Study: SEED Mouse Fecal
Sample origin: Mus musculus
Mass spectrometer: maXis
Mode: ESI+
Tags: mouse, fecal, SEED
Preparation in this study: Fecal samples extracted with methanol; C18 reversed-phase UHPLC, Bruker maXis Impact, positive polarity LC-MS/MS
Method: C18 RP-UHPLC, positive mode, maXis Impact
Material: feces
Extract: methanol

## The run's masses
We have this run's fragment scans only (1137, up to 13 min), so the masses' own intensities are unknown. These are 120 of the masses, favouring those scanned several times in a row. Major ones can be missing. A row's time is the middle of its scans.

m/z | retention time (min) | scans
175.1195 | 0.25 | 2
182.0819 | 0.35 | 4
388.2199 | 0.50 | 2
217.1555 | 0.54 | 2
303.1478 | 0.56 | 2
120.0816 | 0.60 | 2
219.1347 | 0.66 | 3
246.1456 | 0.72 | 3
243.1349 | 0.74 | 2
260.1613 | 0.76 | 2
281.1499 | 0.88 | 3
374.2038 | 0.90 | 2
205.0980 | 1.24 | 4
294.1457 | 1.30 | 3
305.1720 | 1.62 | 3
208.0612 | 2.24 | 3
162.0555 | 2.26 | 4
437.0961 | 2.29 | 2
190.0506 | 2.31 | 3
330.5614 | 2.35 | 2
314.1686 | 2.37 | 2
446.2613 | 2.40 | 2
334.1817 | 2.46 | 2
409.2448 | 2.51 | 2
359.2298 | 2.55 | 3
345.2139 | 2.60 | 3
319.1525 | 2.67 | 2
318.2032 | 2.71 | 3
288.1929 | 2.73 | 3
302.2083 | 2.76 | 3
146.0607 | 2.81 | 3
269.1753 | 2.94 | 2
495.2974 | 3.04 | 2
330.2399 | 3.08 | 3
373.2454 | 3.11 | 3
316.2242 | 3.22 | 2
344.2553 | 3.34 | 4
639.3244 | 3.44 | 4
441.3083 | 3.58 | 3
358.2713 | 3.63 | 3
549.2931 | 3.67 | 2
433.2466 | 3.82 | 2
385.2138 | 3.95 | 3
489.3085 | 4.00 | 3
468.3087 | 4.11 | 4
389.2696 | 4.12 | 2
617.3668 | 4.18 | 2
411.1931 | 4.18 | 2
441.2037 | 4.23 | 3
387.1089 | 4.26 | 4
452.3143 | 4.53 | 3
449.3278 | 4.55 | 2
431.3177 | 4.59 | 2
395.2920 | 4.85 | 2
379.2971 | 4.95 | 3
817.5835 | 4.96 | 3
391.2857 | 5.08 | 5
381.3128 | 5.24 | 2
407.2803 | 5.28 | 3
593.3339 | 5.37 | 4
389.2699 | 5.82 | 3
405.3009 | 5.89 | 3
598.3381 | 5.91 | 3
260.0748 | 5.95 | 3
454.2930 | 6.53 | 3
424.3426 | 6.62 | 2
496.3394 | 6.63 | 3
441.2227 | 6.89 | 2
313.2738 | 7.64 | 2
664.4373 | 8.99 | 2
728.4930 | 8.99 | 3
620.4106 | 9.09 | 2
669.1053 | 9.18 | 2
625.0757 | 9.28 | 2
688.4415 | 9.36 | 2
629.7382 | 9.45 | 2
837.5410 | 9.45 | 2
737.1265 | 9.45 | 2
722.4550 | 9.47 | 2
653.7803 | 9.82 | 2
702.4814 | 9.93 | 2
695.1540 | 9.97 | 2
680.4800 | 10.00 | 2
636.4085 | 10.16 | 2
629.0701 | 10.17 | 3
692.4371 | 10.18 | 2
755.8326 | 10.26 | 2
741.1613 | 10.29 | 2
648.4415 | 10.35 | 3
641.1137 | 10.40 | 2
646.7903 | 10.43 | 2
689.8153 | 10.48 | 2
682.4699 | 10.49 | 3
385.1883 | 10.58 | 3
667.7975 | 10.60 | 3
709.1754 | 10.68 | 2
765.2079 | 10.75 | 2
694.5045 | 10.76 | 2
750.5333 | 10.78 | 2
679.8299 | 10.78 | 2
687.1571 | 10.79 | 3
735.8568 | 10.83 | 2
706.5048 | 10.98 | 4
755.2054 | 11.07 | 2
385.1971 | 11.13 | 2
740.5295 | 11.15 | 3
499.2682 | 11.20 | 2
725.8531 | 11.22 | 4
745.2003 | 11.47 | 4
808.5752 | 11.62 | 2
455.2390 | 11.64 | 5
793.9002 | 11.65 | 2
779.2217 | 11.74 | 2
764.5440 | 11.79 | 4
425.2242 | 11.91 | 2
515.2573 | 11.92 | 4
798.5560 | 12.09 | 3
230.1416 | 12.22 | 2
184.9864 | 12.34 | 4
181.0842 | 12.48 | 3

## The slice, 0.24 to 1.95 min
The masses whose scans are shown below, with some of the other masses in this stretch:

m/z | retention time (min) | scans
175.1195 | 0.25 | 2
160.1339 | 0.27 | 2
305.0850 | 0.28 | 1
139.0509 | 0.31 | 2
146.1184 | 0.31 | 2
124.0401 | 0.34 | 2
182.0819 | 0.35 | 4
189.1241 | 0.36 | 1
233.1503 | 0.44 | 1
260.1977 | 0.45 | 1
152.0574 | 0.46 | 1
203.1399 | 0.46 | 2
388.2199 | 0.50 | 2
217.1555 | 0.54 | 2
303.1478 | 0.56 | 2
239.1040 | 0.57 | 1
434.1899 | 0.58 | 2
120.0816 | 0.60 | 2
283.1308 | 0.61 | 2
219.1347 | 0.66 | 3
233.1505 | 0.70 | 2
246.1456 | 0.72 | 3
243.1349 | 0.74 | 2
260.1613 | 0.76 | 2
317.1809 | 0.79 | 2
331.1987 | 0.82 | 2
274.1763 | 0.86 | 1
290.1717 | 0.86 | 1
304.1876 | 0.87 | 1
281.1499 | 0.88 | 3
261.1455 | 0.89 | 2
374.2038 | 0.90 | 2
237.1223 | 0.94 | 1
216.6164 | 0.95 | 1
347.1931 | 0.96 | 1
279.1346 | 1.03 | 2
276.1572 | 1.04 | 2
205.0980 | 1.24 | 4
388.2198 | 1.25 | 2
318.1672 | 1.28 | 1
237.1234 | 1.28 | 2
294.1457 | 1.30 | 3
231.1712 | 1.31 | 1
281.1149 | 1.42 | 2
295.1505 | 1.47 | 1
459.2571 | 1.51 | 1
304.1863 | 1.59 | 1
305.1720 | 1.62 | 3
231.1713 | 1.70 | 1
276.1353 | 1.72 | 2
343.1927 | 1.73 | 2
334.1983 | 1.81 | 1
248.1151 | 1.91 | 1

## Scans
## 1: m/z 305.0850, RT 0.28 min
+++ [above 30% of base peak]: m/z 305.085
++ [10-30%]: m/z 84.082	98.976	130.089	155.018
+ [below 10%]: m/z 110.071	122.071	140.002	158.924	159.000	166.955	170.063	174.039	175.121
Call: Small ions: 84.082 C5H10N+. No formula scored well. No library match.

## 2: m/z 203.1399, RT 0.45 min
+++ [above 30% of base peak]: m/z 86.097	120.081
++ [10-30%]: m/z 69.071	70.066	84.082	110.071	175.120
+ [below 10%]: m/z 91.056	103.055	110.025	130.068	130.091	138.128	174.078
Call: Ion C9H19N2O3+, likely [M+H]+ of C9H18N2O3; structure open. Estimated probability 0.82. Class: Carboxylic acids and derivatives.
Peak formulas, by exact mass:
  m/z 120.081 C8H10N+
  m/z 110.025 C5H4NO2+
  m/z 103.055 C8H7+
  m/z 91.056 C7H7+
  m/z 86.097 C5H12N+
  m/z 84.082 C5H10N+
  m/z 70.066 C4H8N+
  m/z 69.071 C5H9+

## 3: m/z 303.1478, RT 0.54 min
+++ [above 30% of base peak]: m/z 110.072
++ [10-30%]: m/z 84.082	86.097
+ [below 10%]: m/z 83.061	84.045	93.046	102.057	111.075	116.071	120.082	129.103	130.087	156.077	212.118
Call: Ion formula probably C15H19N4O3+. A better scan would help confirm this. Estimated probability 0.69.
Peak formulas, by exact mass:
  m/z 156.077 C6H10N3O2+
  m/z 130.087 C6H12NO2+
  m/z 129.103 C6H13N2O+
  m/z 120.082 C8H10N+
  m/z 116.071 C5H10NO2+
  m/z 110.072 C5H8N3+
  m/z 93.046 C5H5N2+
  m/z 86.097 C5H12N+
  m/z 84.082 C5H10N+
  m/z 84.045 C4H6NO+
  m/z 83.061 C4H7N2+

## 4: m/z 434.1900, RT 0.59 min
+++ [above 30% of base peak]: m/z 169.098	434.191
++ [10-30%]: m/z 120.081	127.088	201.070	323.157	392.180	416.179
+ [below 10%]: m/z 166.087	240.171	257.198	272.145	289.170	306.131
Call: Ion C17H32N5O4S2+, likely [M+H]+ of C17H31N5O4S2; structure open. Estimated probability 0.83. Class: Carboxylic acids and derivatives.
Peak formulas, by exact mass:
  m/z 434.191 precursor
  m/z 416.179 C17H30N5O3S2+ (loss of H2O)
  m/z 392.180 C15H30N5O3S2+ (loss of C2H2O)
  m/z 289.170 C12H25N4O2S+
  m/z 272.145 C12H22N3O2S+
  m/z 257.198 C12H25N4O2+
  m/z 240.171 C12H22N3O2+
  m/z 169.098 C8H13N2O2+
  m/z 166.087 C9H12NO2+
  m/z 127.088 C6H11N2O+
  m/z 120.081 C8H10N+

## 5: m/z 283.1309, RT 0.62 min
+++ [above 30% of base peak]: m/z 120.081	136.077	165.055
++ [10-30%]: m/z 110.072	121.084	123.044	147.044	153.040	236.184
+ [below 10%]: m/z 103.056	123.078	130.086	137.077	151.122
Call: Ion C13H19N2O5+, likely [M+H]+ of C13H18N2O5; structure open. Estimated probability 0.89. Class: Carboxylic acids and derivatives.
Peak formulas, by exact mass:
  m/z 165.055 C9H9O3+
  m/z 147.044 C9H7O2+
  m/z 136.077 C8H10NO+
  m/z 130.086 C6H12NO2+
  m/z 123.078 C3H11N2O3+
  m/z 123.044 C7H7O2+
  m/z 120.081 C8H10N+
  m/z 103.056 C8H7+
Possible structures for C13H18N2O5 [M+H]+ (probability):
  0.47 Thr-Tyr, CC(O)C(N)C(=O)NC(Cc1ccc(O)cc1)C(=O)O
  0.03 CC(OC(=O)C(N)Cc1ccc(O)cc1)C(N)C(=O)O
  0.50 other

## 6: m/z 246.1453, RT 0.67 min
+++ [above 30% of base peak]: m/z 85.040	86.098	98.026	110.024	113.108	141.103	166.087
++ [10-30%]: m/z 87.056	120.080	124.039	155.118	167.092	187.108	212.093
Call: Tentatively Asn-Leu, CC(C)CC(NC(=O)C(N)CC(N)=O)C(=O)O or a related isomer (C10H19N3O4, [M+H]+). Estimated probability 0.62. Class: Carboxylic acids and derivatives.
Peak formulas, by exact mass:
  m/z 187.108 C8H15N2O3+ (loss of C2H5NO)
  m/z 166.087 C9H12NO2+
  m/z 155.118 C8H15N2O+ (loss of C2H5NO3)
  m/z 141.103 C7H13N2O+
  m/z 113.108 C6H13N2+
  m/z 110.024 C5H4NO2+
  m/z 87.056 C3H7N2O+
  m/z 86.098 C5H12N+
  m/z 85.040 C3H5N2O+

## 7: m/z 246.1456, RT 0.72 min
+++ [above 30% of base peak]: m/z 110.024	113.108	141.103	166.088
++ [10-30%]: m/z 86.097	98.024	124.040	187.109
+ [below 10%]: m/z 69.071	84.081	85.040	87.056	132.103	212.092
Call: Tentatively Asn-Leu, CC(C)CC(NC(=O)C(N)CC(N)=O)C(=O)O or a related isomer (C10H19N3O4, [M+H]+). Estimated probability 0.64.
Peak formulas, by exact mass:
  m/z 187.109 C8H15N2O3+ (loss of C2H5NO)
  m/z 166.088 C9H12NO2+
  m/z 141.103 C7H13N2O+
  m/z 132.103 C6H14NO2+
  m/z 124.040 C6H6NO2+
  m/z 113.108 C6H13N2+
  m/z 110.024 C5H4NO2+
  m/z 98.024 C4H4NO2+
  m/z 87.056 C3H7N2O+
  m/z 86.097 C5H12N+
  m/z 85.040 C3H5N2O+
  m/z 84.081 C5H10N+
  m/z 69.071 C5H9+

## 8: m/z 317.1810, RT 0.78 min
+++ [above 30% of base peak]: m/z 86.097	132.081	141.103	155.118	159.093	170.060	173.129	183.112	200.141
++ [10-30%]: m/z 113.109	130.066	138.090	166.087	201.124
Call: Possibly a dimer of the ion at 159.093. Small ions: 130.066 C9H8N+, 113.109 C6H13N2+, 86.097 C5H12N+. No formula scored well. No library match.

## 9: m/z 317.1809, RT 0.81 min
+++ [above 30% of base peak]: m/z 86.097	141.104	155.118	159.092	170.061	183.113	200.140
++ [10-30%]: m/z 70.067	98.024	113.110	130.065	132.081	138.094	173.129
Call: Possibly a dimer of the ion at 159.092. Small ions: 159.092 C10H11N2+, 98.024 C4H4NO2+, 86.097 C5H12N+. No formula scored well. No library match.

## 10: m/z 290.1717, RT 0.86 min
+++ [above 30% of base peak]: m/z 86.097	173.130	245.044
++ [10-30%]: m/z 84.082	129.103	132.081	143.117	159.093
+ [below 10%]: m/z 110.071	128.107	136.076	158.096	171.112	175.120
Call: Ion formula probably C12H24N3O5+. Estimated probability 0.69.
Peak formulas, by exact mass:
  m/z 173.130 C8H17N2O2+
  m/z 159.093 C10H11N2+
  m/z 136.076 C8H10NO+
  m/z 132.081 C9H10N+
  m/z 129.103 C6H13N2O+
  m/z 128.107 C7H14NO+
  m/z 86.097 C5H12N+
  m/z 84.082 C5H10N+

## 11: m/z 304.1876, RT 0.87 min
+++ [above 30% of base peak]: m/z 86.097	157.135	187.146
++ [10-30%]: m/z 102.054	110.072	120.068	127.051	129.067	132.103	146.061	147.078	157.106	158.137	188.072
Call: Ion formula probably C13H26N3O5+. Estimated probability 0.52.
Peak formulas, by exact mass:
  m/z 187.146 C9H19N2O2+
  m/z 157.135 C8H17N2O+
  m/z 146.061 C9H8NO+
  m/z 132.103 C6H14NO2+
  m/z 129.067 C5H9N2O2+
  m/z 127.051 C5H7N2O2+
  m/z 120.068 C7H8N2+•
  m/z 110.072 C5H8N3+
  m/z 102.054 C4H8NO2+
  m/z 86.097 C5H12N+
Possible structures for C13H25N3O5 [M+H]+ (probability):
  0.15 Ala-Leu-Thr, CC(C)CC(NC(=O)C(C)N)C(=O)NC(C(=O)O)C(C)O
  0.03 Ala-Thr-Leu, CC(C)CC(NC(=O)C(NC(=O)C(C)N)C(C)O)C(=O)O
  0.03 Ala-Thr-Ile, CCC(C)C(NC(=O)C(NC(=O)C(C)N)C(C)O)C(=O)O
  0.79 other

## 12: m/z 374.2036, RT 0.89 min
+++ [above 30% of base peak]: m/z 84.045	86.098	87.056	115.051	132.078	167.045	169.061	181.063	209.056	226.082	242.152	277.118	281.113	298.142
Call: Small ions: 87.056 C3H7N2O+, 86.098 C5H12N+, 84.045 C4H6NO+. No formula scored well. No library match.

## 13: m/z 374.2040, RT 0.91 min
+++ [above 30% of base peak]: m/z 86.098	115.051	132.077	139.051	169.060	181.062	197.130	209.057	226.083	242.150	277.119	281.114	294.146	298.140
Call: Small ions: 86.098 C5H12N+. No formula scored well. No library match.

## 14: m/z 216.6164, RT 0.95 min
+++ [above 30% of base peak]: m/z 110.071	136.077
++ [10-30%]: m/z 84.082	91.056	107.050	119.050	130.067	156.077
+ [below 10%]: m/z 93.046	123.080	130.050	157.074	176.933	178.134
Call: No formula scored well. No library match.

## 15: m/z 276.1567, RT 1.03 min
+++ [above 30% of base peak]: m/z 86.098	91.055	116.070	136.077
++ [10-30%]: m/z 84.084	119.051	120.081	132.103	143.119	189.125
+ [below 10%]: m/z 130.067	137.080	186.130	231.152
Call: Ion C11H22N3O5+, likely [M+H]+ of C11H21N3O5; structure open. Estimated probability 0.88. Class: Carboxylic acids and derivatives. A better scan would help confirm this.
Peak formulas, by exact mass:
  m/z 189.125 C8H17N2O3+ (loss of C3H5NO2)
  m/z 143.119 C7H15N2O+
  m/z 136.077 C8H10NO+
  m/z 132.103 C6H14NO2+
  m/z 130.067 C9H8N+
  m/z 120.081 C8H10N+
  m/z 116.070 C5H10NO2+
  m/z 91.055 C7H7+
Possible structures for C11H21N3O5 [M+H]+ (probability):
  0.09 Ser-Gly-Ile, CCC(C)C(NC(=O)CNC(=O)C(N)CO)C(=O)O
  0.06 Ser-Gly-Leu, CC(C)CC(NC(=O)CNC(=O)C(N)CO)C(=O)O
  0.85 other

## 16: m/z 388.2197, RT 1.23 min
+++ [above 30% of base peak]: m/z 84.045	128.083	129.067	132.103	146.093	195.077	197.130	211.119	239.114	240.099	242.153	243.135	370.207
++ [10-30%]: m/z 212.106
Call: Ion C16H30N5O6+, likely [M+H]+ of C16H29N5O6; structure open. Estimated probability 0.98.
Peak formulas, by exact mass:
  m/z 243.135 C11H19N2O4+
  m/z 240.099 C10H14N3O4+
  m/z 239.114 C10H15N4O3+
  m/z 197.130 C10H17N2O2+
  m/z 195.077 C9H11N2O3+
  m/z 146.093 C5H12N3O2+
  m/z 132.103 C6H14NO2+
  m/z 129.067 C5H9N2O2+
  m/z 128.083 C5H10N3O+
  m/z 84.045 C4H6NO+
Possible structures for C16H29N5O6 [M+H]+ (probability):
  0.28 Gln-Gln-Leu, CC(C)CC(NC(=O)C(CCC(N)=O)NC(=O)C(N)CCC(N)=O)C(=O)O
  0.15 Gln-Gln-Ile, CCC(C)C(NC(=O)C(CCC(N)=O)NC(=O)C(N)CCC(N)=O)C(=O)O
  0.57 other

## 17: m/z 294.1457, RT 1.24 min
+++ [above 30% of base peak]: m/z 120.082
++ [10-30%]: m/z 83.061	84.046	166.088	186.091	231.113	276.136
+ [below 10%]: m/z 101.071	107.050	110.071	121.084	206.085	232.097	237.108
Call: Likely Gln-Phe, NC(=O)CCC(N)C(=O)NC(Cc1ccccc1)C(=O)O or a close isomer (C14H19N3O4, [M+H]+). Estimated probability 0.73. Class: Carboxylic acids and derivatives.
Peak formulas, by exact mass:
  m/z 276.136 C14H18N3O3+ (loss of H2O)
  m/z 232.097 C13H14NO3+ (loss of CH6N2O)
  m/z 231.113 C13H15N2O2+ (loss of CH5NO2)
  m/z 186.091 C12H12NO+
  m/z 166.088 C9H12NO2+
  m/z 120.082 C8H10N+
  m/z 110.071 C5H8N3+
  m/z 107.050 C7H7O+
  m/z 101.071 C4H9N2O+
  m/z 84.046 C4H6NO+
  m/z 83.061 C4H7N2+

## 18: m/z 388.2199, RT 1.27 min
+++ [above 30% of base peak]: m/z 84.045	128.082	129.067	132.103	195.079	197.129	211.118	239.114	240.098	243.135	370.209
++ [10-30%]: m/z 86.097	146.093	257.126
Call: Tentatively Gln-Gln-Leu, CC(C)CC(NC(=O)C(CCC(N)=O)NC(=O)C(N)CCC(N)=O)C(=O)O or a related isomer (C16H29N5O6, [M+H]+). Estimated probability 0.50.
Peak formulas, by exact mass:
  m/z 370.209 C16H28N5O5+ (loss of H2O)
  m/z 257.126 C10H17N4O4+
  m/z 243.135 C11H19N2O4+
  m/z 240.098 C10H14N3O4+
  m/z 239.114 C10H15N4O3+
  m/z 211.118 C8H19O6+
  m/z 197.129 C10H17N2O2+
  m/z 195.079 C9H11N2O3+
  m/z 146.093 C5H12N3O2+
  m/z 132.103 C6H14NO2+
  m/z 129.067 C5H9N2O2+
  m/z 128.082 C5H10N3O+
  m/z 86.097 C5H12N+
  m/z 84.045 C4H6NO+
Possible structures for C16H29N5O6 [M+H]+ (probability):
  0.07 Gln-Gln-Leu, CC(C)CC(NC(=O)C(CCC(N)=O)NC(=O)C(N)CCC(N)=O)C(=O)O
  0.05 CC(C)CC(NC(=O)C(N)CCC(=O)NC(=O)C(N)CCC(N)=O)C(=O)O (in silico)
  0.04 Gln-Gln-Ile, CCC(C)C(NC(=O)C(CCC(N)=O)NC(=O)C(N)CCC(N)=O)C(=O)O
  0.84 other

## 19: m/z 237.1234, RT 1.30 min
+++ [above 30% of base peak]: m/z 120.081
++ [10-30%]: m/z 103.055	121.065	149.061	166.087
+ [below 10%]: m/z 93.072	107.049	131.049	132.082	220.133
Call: Ion C12H17N2O3+, likely [M+H]+ of C12H16N2O3; structure open. Estimated probability 0.93. Class: Carboxylic acids and derivatives. A better scan would help confirm this.
Peak formulas, by exact mass:
  m/z 166.087 C9H12NO2+ (loss of C3H5NO)
  m/z 149.061 C9H9O2+ (loss of C3H8N2O)
  m/z 132.082 C9H10N+
  m/z 131.049 C9H7O+
  m/z 121.065 C8H9O+
  m/z 120.081 C8H10N+
  m/z 107.049 C7H7O+
  m/z 103.055 C8H7+
Possible structures for C12H16N2O3 [M+H]+ (probability):
  0.28 Ala-phe, CC(N)C(=O)NC(Cc1ccccc1)C(=O)O
  0.06 beta-Ala-Phe, NCCC(=O)NC(Cc1ccccc1)C(=O)O
  0.66 other

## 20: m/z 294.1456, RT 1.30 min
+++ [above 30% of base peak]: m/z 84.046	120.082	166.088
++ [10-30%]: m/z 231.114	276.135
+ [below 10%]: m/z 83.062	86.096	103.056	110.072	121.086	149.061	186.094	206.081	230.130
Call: Likely Gln-Phe, NC(=O)CCC(N)C(=O)NC(Cc1ccccc1)C(=O)O or a close isomer (C14H19N3O4, [M+H]+). Estimated probability 0.74. Class: Carboxylic acids and derivatives.
Peak formulas, by exact mass:
  m/z 276.135 C14H18N3O3+ (loss of H2O)
  m/z 231.114 C13H15N2O2+ (loss of CH5NO2)
  m/z 230.130 C13H16N3O+ (loss of CH2O2 + H2O)
  m/z 206.081 C11H12NO3+ (loss of C3H8N2O)
  m/z 186.094 C12H12NO+
  m/z 166.088 C9H12NO2+
  m/z 149.061 C9H9O2+
  m/z 120.082 C8H10N+
  m/z 110.072 C5H8N3+
  m/z 86.096 C5H12N+
  m/z 84.046 C4H6NO+
  m/z 83.062 C4H7N2+

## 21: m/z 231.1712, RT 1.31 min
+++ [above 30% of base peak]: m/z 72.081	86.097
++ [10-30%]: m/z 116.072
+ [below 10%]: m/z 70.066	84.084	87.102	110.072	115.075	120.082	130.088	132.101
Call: Tentatively H-Ile-Val-OH, CCC(C)C(N)C(=O)NC(C(=O)O)C(C)C or a related isomer (C11H22N2O3, [M+H]+). Estimated probability 0.58.
Peak formulas, by exact mass:
  m/z 132.101 C6H14NO2+ (loss of C5H9NO)
  m/z 120.082 C8H10N+
  m/z 116.072 C5H10NO2+
  m/z 86.097 C5H12N+
  m/z 72.081 C4H10N+
  m/z 70.066 C4H8N+
Possible structures for C11H22N2O3 [M+H]+ (probability):
  0.11 H-Ile-Val-OH, CCC(C)C(N)C(=O)NC(C(=O)O)C(C)C
  0.09 Leucylvaline, CC(C)CC(N)C(=O)NC(C(=O)O)C(C)C
  0.80 other

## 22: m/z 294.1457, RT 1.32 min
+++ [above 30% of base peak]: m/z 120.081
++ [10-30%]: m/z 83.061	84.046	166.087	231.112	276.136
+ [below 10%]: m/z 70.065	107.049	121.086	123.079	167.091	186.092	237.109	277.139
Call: Likely Gln-Phe, NC(=O)CCC(N)C(=O)NC(Cc1ccccc1)C(=O)O or a close isomer (C14H19N3O4, [M+H]+). Estimated probability 0.73. Class: Carboxylic acids and derivatives.
Peak formulas, by exact mass:
  m/z 276.136 C14H18N3O3+ (loss of H2O)
  m/z 186.092 C12H12NO+
  m/z 166.087 C9H12NO2+
  m/z 120.081 C8H10N+
  m/z 107.049 C7H7O+
  m/z 83.061 C4H7N2+
  m/z 70.065 C4H8N+

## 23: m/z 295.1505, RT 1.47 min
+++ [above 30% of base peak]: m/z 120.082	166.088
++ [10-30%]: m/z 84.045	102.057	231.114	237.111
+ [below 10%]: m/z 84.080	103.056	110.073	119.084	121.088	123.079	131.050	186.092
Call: Small ions: 120.082 C8H10N+, 84.045 C4H6NO+. Tentative formulas, best first: C11H23N2O7+ 0.30. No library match.

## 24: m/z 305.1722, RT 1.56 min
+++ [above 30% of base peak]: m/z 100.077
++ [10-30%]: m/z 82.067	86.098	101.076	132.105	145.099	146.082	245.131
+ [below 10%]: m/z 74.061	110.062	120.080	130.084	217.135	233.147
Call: Ion C13H25N2O6+, likely [M+H]+ of C13H24N2O6; structure open. Estimated probability 0.86.
Peak formulas, by exact mass:
  m/z 146.082 C6H12NO3+
  m/z 145.099 C6H13N2O2+
  m/z 100.077 C5H10NO+
  m/z 86.098 C5H12N+
  m/z 74.061 C3H8NO+

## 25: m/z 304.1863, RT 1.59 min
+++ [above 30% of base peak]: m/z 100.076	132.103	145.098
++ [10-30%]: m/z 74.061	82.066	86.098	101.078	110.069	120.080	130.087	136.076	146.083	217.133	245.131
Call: Ion formula probably C13H26N3O5+. A better scan would help confirm this. Estimated probability 0.69.
Peak formulas, by exact mass:
  m/z 146.083 C6H12NO3+
  m/z 145.098 C6H13N2O2+
  m/z 136.076 C8H10NO+
  m/z 132.103 C6H14NO2+
  m/z 130.087 C6H12NO2+
  m/z 120.080 C8H10N+
  m/z 100.076 C5H10NO+
  m/z 86.098 C5H12N+
  m/z 82.066 C5H8N+
  m/z 74.061 C3H8NO+

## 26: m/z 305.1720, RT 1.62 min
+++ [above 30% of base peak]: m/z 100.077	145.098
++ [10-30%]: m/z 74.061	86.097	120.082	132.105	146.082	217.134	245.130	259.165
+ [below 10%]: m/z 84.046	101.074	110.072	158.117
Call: Ion C13H25N2O6+, likely [M+H]+ of C13H24N2O6; structure open. Estimated probability 0.84.
Peak formulas, by exact mass:
  m/z 259.165 C12H23N2O4+ (loss of CH2O2)
  m/z 158.117 C8H16NO2+
  m/z 146.082 C6H12NO3+
  m/z 145.098 C6H13N2O2+
  m/z 120.082 C8H10N+
  m/z 100.077 C5H10NO+
  m/z 86.097 C5H12N+
  m/z 74.061 C3H8NO+

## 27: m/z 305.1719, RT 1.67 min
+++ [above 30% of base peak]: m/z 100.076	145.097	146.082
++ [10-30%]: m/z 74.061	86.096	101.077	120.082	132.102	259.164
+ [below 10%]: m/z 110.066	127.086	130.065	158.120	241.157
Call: Ion C13H25N2O6+, likely [M+H]+ of C13H24N2O6; structure open. Estimated probability 0.84.
Peak formulas, by exact mass:
  m/z 241.157 C12H21N2O3+ (loss of CH2O2 + H2O)
  m/z 146.082 C6H12NO3+
  m/z 145.097 C6H13N2O2+
  m/z 132.102 C6H14NO2+
  m/z 130.065 C9H8N+
  m/z 120.082 C8H10N+
  m/z 100.076 C5H10NO+
  m/z 86.096 C5H12N+
  m/z 74.061 C3H8NO+

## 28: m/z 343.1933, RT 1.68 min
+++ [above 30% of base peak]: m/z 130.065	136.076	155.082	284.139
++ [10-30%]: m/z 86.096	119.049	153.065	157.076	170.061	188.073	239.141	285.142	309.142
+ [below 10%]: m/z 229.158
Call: Small ions: 130.065 C9H8N+, 86.096 C5H12N+. No formula scored well. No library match.

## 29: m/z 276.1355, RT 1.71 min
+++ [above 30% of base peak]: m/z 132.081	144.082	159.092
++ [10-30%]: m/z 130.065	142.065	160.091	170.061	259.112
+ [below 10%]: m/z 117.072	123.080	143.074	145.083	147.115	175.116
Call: Tentatively tryptophylalanine, CC(NC(=O)C(N)Cc1c[nH]c2ccccc12)C(=O)O or a related isomer (C14H17N3O3, [M+H]+). Estimated probability 0.67.
Peak formulas, by exact mass:
  m/z 170.061 C11H8NO+
  m/z 159.092 C10H11N2+
  m/z 144.082 C10H10N+
  m/z 142.065 C10H8N+
  m/z 132.081 C9H10N+
  m/z 130.065 C9H8N+
  m/z 117.072 C9H9+

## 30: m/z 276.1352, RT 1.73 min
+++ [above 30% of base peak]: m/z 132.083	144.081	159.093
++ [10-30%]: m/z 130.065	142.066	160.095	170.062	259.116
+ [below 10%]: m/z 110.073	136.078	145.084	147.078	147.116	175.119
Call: Tentatively tryptophylalanine, CC(NC(=O)C(N)Cc1c[nH]c2ccccc12)C(=O)O or a related isomer (C14H17N3O3, [M+H]+). Estimated probability 0.67. Class: Carboxylic acids and derivatives.
Peak formulas, by exact mass:
  m/z 170.062 C11H8NO+
  m/z 159.093 C10H11N2+
  m/z 147.078 C5H11N2O3+
  m/z 144.081 C10H10N+
  m/z 142.066 C10H8N+
  m/z 130.065 C9H8N+

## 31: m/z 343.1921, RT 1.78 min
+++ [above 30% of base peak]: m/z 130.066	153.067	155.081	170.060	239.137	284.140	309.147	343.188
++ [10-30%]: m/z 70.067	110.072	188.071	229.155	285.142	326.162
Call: Small ions: 130.066 C9H8N+. No formula scored well. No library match.

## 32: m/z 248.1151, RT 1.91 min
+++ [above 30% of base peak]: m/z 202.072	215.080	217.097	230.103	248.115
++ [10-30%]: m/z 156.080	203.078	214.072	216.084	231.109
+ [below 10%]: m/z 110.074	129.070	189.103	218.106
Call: Ion C11H14N5O2+, likely [M+H]+ of C11H13N5O2; structure open. Estimated probability 0.84.
Peak formulas, by exact mass:
  m/z 248.115 precursor
  m/z 230.103 C11H12N5O+ (loss of H2O)
  m/z 218.106 C10H12N5O+ (loss of CH2O)
  m/z 217.097 C10H11N5O+•
  m/z 215.080 C10H9N5O+•
  m/z 214.072 C10H8N5O+
Possible structures for C11H13N5O2 [M+H]+ (probability):
  0.14 CC(CO)c1cn2c3nc[nH]c3c(=O)n(C)c2n1 (in silico)
  0.86 other

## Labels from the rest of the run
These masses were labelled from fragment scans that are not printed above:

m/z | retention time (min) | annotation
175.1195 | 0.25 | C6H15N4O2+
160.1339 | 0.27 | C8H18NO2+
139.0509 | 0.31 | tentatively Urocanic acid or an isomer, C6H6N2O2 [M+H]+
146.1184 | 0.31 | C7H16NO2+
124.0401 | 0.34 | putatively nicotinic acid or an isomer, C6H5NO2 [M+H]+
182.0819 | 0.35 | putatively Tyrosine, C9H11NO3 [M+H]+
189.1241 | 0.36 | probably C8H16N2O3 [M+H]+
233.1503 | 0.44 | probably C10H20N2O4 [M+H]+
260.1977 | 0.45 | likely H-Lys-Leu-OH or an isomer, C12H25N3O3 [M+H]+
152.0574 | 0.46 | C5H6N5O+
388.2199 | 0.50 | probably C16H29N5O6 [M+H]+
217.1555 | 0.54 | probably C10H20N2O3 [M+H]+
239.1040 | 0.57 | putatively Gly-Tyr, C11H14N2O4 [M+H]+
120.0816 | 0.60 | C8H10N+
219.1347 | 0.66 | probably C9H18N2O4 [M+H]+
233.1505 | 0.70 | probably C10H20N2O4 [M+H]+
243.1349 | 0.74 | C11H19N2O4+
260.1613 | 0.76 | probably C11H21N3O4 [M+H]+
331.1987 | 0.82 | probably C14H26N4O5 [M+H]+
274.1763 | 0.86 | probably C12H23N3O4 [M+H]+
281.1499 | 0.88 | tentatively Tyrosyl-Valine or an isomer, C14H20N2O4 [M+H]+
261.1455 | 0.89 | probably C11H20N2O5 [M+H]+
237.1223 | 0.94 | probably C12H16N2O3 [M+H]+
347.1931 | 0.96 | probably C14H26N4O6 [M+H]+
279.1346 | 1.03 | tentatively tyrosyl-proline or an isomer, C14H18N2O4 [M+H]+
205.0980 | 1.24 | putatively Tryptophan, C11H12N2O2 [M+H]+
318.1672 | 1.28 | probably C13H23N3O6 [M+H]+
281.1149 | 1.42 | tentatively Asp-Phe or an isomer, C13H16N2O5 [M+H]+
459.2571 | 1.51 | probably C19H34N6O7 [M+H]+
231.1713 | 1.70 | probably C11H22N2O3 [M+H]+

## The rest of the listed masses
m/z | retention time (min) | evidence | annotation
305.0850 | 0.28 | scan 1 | unknown
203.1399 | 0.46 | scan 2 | probably C9H18N2O3 [M+H]+
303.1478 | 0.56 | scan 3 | tentatively C15H19N4O3+
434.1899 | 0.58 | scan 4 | probably C17H31N5O4S2 [M+H]+
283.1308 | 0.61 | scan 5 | probably C13H18N2O5 [M+H]+
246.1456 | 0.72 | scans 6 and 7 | tentatively Asn-Leu or an isomer, C10H19N3O4 [M+H]+
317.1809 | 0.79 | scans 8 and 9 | unknown
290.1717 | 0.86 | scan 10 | tentatively C12H24N3O5+
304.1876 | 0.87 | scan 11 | tentatively C13H26N3O5+
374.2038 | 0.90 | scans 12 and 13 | unknown
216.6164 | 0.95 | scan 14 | unknown
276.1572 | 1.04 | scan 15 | probably C11H21N3O5 [M+H]+
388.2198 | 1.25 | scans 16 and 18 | tentatively Gln-Gln-Leu or an isomer, C16H29N5O6 [M+H]+
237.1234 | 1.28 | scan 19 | probably C12H16N2O3 [M+H]+
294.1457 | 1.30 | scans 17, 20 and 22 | likely Gln-Phe or an isomer, C14H19N3O4 [M+H]+
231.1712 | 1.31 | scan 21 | tentatively H-Ile-Val-OH or an isomer, C11H22N2O3 [M+H]+
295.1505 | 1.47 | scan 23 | unknown
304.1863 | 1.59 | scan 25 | tentatively C13H26N3O5+
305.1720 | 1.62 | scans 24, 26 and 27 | probably C13H24N2O6 [M+H]+
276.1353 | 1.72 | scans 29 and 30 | tentatively tryptophylalanine or an isomer, C14H17N3O3 [M+H]+
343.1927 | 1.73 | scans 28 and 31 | unknown
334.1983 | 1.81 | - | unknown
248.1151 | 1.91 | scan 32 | probably C11H13N5O2 [M+H]+